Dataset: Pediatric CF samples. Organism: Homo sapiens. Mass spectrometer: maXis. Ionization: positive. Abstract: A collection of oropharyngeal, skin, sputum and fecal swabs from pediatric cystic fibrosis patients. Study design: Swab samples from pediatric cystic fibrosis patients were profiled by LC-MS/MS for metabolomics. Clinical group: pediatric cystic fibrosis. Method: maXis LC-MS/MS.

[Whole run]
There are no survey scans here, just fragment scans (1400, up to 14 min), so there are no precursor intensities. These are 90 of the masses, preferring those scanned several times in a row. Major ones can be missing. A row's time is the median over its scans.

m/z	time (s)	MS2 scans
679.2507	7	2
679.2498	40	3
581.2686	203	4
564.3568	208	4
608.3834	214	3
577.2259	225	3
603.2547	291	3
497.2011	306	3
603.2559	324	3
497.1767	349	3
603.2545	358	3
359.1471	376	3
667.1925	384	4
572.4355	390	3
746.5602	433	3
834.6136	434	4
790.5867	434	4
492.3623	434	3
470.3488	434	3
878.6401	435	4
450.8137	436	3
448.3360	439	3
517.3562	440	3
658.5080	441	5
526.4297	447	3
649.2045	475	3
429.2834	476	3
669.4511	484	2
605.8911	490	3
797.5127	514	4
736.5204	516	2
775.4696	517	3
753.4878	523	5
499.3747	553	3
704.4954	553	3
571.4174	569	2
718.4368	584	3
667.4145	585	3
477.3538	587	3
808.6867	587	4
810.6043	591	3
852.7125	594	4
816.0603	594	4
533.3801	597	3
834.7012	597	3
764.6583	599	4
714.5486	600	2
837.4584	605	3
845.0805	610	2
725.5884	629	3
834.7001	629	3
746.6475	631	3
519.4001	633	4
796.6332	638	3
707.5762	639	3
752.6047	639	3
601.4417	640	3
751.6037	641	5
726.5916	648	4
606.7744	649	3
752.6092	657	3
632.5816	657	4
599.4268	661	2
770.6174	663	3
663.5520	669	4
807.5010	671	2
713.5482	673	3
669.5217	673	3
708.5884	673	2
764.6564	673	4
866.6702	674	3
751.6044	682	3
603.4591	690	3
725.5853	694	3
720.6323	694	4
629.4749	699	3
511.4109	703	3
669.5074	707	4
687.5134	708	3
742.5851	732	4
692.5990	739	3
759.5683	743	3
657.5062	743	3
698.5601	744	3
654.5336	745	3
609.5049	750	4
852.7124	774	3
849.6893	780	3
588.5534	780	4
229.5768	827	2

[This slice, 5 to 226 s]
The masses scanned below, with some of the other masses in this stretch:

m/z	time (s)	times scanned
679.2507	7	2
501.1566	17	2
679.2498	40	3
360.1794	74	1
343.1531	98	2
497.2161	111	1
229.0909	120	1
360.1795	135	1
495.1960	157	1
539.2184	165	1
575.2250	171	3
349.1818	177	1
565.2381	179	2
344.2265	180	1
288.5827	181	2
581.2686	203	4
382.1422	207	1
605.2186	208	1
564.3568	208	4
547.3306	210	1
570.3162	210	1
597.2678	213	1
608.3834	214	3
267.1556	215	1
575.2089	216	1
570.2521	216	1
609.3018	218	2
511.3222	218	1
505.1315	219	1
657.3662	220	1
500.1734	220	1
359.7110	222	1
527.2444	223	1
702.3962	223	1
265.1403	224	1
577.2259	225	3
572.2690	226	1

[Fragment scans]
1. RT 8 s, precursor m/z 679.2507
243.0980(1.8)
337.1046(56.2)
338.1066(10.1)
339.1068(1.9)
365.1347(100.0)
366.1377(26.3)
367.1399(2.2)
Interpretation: Level 4: C21H48N2O20P+.

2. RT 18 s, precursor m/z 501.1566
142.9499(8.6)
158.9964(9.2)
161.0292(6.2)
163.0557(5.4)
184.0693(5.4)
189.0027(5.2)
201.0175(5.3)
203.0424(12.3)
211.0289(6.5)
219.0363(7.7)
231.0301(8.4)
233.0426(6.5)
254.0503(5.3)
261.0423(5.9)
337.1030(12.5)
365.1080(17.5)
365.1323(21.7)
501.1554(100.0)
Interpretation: Best ion formula, uncertain: C20H30NaO13+. This scan alone may not settle the call.

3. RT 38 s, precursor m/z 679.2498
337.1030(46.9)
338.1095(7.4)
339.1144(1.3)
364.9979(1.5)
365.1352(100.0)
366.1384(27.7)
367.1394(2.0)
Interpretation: Formula candidates: C33H44O13P+, score 0.32. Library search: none.

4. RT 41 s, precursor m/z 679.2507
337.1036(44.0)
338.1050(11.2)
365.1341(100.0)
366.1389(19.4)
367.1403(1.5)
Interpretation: Formula candidates: C26H44N2NaO17+, score 0.09. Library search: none.

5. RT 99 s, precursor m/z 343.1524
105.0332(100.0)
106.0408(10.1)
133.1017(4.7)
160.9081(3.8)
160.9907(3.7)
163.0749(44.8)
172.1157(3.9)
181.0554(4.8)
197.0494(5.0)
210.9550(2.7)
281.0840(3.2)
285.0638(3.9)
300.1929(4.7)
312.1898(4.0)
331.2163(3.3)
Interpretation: [M+H]+ of C20H22O5; probably Di(propylene glycol) dibenzoate, CC(COCC(C)OC(=O)c1ccccc1)OC(=O)c1ccccc1 or a near isomer. (p = 0.89).
Peak formulas, by exact mass:
  105.0332 C7H5O+
  106.0408 C7H6O+•
  133.1017 C10H13+
  163.0749 C10H11O2+
Structure candidates for C20H22O5 [M+H]+, most likely first:
  0.24 Di(propylene glycol) dibenzoate, CC(COCC(C)OC(=O)c1ccccc1)OC(=O)c1ccccc1
  0.11 2-(2-benzoyloxypropoxy)propyl benzoate, CC(COC(=O)c1ccccc1)OCC(C)OC(=O)c1ccccc1
  0.07 3-(3-benzoyloxypropoxy)propyl benzoate, O=C(OCCCOCCCOC(=O)c1ccccc1)c1ccccc1
  0.06 2-(1-benzoyloxypropan-2-yloxy)propyl benzoate, CC(COC(=O)c1ccccc1)OC(C)COC(=O)c1ccccc1
  0.52 other

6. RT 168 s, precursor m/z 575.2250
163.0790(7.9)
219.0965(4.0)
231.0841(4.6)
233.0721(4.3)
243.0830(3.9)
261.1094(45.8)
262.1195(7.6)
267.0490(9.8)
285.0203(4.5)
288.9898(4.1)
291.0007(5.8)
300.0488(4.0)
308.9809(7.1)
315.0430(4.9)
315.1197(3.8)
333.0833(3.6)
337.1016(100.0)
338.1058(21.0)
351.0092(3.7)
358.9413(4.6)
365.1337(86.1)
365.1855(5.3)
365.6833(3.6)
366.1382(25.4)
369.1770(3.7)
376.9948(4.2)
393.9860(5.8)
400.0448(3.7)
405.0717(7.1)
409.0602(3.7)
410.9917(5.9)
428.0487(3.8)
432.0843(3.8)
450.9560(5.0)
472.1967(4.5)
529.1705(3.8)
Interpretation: Best ion formula, uncertain: C31H36NaO9+. This scan alone may not settle the call.

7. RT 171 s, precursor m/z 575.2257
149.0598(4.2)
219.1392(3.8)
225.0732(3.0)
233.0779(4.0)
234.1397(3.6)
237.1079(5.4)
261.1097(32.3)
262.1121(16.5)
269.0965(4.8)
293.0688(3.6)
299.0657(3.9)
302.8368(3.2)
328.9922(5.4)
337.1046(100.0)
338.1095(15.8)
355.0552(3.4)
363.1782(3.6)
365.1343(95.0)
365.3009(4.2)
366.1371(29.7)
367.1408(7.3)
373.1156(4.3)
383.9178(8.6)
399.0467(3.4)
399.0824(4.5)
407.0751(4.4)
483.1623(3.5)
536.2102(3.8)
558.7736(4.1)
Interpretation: Likely formula C31H36O9 ([M+Na]+, ion C31H36NaO9+). (p = 0.78).
Peak formulas, by exact mass:
  149.0598 C9H9O2+
  233.0779 C11H14NaO4+
  237.1079 C11H18NaO4+
  261.1097 C13H18NaO4+
  269.0965 C20H13O+
  365.1343 C20H22NaO5+
  399.0824 C22H16NaO6+
  407.0751 C22H15O8+

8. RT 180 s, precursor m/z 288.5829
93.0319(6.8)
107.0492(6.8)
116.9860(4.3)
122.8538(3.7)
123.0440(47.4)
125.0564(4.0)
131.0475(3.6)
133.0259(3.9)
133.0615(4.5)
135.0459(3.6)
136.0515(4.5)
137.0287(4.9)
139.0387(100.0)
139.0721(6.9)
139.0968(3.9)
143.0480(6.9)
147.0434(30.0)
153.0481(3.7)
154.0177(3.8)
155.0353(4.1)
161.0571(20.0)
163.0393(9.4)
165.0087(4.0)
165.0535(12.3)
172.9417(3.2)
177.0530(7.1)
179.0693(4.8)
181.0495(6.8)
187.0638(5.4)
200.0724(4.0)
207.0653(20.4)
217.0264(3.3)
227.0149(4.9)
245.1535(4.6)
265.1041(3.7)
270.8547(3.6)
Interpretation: No confident formula. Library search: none.

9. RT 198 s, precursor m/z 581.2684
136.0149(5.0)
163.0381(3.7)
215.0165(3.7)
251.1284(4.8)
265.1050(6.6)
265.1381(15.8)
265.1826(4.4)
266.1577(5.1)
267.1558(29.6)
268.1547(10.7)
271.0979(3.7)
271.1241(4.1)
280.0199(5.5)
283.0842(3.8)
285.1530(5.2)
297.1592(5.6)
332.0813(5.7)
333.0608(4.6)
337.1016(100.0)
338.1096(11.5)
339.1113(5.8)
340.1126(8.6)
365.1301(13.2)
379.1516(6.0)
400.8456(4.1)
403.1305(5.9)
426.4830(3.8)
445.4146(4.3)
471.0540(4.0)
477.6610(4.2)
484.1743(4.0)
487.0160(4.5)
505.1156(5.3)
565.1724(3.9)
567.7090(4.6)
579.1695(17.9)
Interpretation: Best ion formula, uncertain: C31H42NaO9+. This scan alone may not settle the call.

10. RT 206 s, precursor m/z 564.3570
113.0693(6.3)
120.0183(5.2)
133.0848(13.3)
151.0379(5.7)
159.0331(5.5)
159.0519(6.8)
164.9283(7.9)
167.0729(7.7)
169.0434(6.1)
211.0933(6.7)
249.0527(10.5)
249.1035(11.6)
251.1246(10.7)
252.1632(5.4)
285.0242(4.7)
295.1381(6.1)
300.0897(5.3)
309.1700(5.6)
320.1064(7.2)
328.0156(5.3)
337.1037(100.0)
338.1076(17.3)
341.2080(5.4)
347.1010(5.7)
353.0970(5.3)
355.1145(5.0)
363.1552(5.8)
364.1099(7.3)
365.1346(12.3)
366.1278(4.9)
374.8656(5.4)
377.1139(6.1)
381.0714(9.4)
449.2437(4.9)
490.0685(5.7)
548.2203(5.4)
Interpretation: Best ion formula, uncertain: C24H54NO13+. This scan alone may not settle the call. Much of the strong signal is not assigned to this ion.

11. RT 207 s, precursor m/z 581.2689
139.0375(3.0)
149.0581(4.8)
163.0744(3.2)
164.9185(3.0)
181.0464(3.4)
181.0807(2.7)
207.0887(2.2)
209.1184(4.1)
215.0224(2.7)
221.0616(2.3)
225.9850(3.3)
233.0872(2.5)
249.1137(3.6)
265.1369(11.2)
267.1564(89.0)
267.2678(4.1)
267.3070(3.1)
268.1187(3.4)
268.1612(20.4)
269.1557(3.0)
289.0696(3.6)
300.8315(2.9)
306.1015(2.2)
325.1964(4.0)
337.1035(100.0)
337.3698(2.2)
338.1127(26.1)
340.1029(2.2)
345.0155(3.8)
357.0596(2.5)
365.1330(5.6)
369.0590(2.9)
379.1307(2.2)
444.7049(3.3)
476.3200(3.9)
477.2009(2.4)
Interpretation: Likely formula C31H42O9 ([M+Na]+, ion C31H42NaO9+). This scan alone may not settle the call. (p = 0.71).
Peak formulas, by exact mass:
  267.1564 C13H24NaO4+
  267.2678 C18H35O+
  337.1035 C18H18NaO5+
  365.1330 C20H22NaO5+

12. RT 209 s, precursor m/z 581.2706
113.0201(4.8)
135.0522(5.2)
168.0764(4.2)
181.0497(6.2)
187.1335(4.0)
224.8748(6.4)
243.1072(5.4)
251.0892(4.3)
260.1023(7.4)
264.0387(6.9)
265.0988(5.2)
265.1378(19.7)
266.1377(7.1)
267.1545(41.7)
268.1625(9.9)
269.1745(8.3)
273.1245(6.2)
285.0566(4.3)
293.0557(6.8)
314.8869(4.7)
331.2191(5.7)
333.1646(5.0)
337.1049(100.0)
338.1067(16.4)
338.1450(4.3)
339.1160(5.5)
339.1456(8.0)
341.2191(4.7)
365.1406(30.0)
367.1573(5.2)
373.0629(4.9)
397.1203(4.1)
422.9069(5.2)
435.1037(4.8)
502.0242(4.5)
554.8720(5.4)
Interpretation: Likely formula C31H42O9 ([M+Na]+, ion C31H42NaO9+). This scan alone may not settle the call. (p = 0.72).
Peak formulas, by exact mass:
  113.0201 C3H6NaO3+
  181.0497 C9H9O4+
  243.1072 C8H19O8+
  251.0892 C11H16NaO5+
  267.1545 C13H24NaO4+
  269.1745 C15H25O4+
  273.1245 C18H18NaO+
  285.0566 C10H14NaO8+
  333.1646 C17H26NaO5+

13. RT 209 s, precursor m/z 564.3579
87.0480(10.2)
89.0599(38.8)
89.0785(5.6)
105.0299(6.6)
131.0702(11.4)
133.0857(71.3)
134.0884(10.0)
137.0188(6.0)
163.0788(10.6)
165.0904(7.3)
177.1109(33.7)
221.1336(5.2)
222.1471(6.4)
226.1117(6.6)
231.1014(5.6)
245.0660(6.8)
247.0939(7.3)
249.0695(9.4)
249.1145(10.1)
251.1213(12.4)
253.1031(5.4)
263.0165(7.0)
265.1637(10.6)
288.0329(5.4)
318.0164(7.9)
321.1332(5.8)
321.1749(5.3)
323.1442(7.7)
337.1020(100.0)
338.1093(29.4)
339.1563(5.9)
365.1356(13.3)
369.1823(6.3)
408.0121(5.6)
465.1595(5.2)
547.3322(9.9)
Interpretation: The ion is C24H54NO13+.

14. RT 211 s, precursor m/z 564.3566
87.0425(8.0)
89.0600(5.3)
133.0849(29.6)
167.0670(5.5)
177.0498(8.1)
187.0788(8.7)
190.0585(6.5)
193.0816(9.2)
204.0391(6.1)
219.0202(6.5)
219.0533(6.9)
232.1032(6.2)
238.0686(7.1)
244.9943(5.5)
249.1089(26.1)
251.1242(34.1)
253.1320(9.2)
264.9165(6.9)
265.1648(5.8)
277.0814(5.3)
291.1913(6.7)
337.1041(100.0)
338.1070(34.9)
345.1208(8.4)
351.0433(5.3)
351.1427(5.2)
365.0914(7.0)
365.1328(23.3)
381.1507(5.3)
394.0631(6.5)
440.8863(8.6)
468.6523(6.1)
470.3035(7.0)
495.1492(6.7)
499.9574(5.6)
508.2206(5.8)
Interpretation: Best ion formula, uncertain: C24H54NO13+. This scan alone may not settle the call. Much of the strong signal is not assigned to this ion.

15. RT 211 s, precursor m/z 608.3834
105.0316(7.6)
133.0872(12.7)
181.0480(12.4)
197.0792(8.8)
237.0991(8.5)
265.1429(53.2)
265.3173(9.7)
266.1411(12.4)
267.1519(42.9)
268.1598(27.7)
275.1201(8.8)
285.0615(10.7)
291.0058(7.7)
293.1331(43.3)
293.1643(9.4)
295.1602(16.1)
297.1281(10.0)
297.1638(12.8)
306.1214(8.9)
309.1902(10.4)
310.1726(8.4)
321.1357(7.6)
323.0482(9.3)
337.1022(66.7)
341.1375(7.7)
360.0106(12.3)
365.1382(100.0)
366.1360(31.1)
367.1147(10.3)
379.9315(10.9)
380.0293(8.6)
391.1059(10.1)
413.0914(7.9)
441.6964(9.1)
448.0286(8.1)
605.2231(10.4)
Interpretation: Best ion formula, uncertain: C26H58NO14+. This scan alone may not settle the call. Much of the strong signal is not assigned to this ion.

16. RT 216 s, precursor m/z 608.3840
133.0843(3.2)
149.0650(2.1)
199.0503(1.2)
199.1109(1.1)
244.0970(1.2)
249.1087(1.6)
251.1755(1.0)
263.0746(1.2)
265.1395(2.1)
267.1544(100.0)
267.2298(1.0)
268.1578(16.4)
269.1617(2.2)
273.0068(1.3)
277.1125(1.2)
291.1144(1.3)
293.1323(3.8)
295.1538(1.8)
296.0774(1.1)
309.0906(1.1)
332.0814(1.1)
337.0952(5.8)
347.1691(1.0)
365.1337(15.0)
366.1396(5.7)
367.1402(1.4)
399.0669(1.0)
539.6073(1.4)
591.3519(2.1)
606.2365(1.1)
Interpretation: Best ion formula, uncertain: C26H58NO14+. This scan alone may not settle the call. Much of the strong signal is not assigned to this ion.

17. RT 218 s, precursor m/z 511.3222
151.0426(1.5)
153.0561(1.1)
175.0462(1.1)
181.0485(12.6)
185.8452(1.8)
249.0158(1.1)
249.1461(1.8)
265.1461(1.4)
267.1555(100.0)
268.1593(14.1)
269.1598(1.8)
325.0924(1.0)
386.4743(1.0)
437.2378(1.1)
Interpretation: The ion is C26H48NaO8+. (p = 0.98).
Peak formulas, by exact mass:
  181.0485 C9H9O4+
  267.1555 C13H24NaO4+

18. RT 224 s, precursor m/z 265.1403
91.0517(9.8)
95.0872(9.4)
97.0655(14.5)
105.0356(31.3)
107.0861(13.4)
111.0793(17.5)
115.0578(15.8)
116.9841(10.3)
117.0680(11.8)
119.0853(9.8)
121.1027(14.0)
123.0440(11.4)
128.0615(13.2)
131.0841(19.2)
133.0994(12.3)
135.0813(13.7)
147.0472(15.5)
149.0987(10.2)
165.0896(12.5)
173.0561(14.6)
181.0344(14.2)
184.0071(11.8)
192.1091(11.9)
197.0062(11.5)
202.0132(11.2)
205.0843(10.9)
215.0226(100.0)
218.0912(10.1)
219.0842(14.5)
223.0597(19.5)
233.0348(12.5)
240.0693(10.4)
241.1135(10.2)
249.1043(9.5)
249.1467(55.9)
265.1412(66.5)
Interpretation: Neutral losses: C5H8O4 to 133.0994. No confident formula. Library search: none.

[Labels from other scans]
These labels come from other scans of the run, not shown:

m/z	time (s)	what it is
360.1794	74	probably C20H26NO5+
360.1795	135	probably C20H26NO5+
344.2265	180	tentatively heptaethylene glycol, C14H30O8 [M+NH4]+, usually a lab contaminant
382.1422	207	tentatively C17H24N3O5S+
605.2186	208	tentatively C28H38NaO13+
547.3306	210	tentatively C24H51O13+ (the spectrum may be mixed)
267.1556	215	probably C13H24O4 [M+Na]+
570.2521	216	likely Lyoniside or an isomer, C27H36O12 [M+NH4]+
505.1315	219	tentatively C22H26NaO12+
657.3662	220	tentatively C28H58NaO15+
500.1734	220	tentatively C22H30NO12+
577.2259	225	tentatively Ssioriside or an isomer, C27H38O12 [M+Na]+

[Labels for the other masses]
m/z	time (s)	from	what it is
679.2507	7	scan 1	C21H48N2O20P+
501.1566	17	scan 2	tentatively C20H30NaO13+
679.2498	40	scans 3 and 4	unlabelled
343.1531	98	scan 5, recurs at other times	likely Di(propylene glycol) dibenzoate or an isomer, C20H22O5 [M+H]+, usually a lab contaminant (perhaps background, or a peak's tail)
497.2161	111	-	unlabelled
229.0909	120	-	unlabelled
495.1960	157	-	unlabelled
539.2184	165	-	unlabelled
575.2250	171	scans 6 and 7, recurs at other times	probably C31H36O9 [M+Na]+ (perhaps background, or a peak's tail)
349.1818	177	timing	probably [M+Na]+ of the molecule that gives 344.2265 (tentatively heptaethylene glycol), usually a lab contaminant
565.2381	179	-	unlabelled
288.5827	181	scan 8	unlabelled
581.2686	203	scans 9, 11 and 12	probably C31H42O9 [M+Na]+
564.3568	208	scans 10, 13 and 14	tentatively C24H54NO13+ (the spectrum may be mixed)
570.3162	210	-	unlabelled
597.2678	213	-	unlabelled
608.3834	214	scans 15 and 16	tentatively C26H58NO14+ (the spectrum may be mixed)
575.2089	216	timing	probably [M+Na]+ of the molecule that gives 570.2521 (likely Lyoniside or an isomer)
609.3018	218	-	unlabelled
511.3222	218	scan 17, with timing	probably [2M+Na]+ of the molecule that gives 267.1556 (C13H24O4)
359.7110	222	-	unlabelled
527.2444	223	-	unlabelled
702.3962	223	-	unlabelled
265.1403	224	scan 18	unlabelled
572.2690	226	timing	probably [M+NH4]+ of the molecule that gives 577.2259 (tentatively Ssioriside or an isomer)

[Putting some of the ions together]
- At 180 s, 2 masses probably come from one molecule, tentatively heptaethylene glycol (C14H30O8), usually a lab contaminant: 344.2265 [M+NH4]+ and 349.1818 [M+Na]+.
- At 215 s, 2 masses probably come from one molecule, C13H24O4: 267.1556 [M+Na]+ and 511.3222 [2M+Na]+.
- At 216 s, 2 masses probably come from one molecule, likely Lyoniside or an isomer (C27H36O12): 570.2521 [M+NH4]+ and 575.2089 [M+Na]+.
- At 225 s, 2 masses probably come from one molecule, tentatively Ssioriside or an isomer (C27H38O12): 577.2259 [M+Na]+ and 572.2690 [M+NH4]+.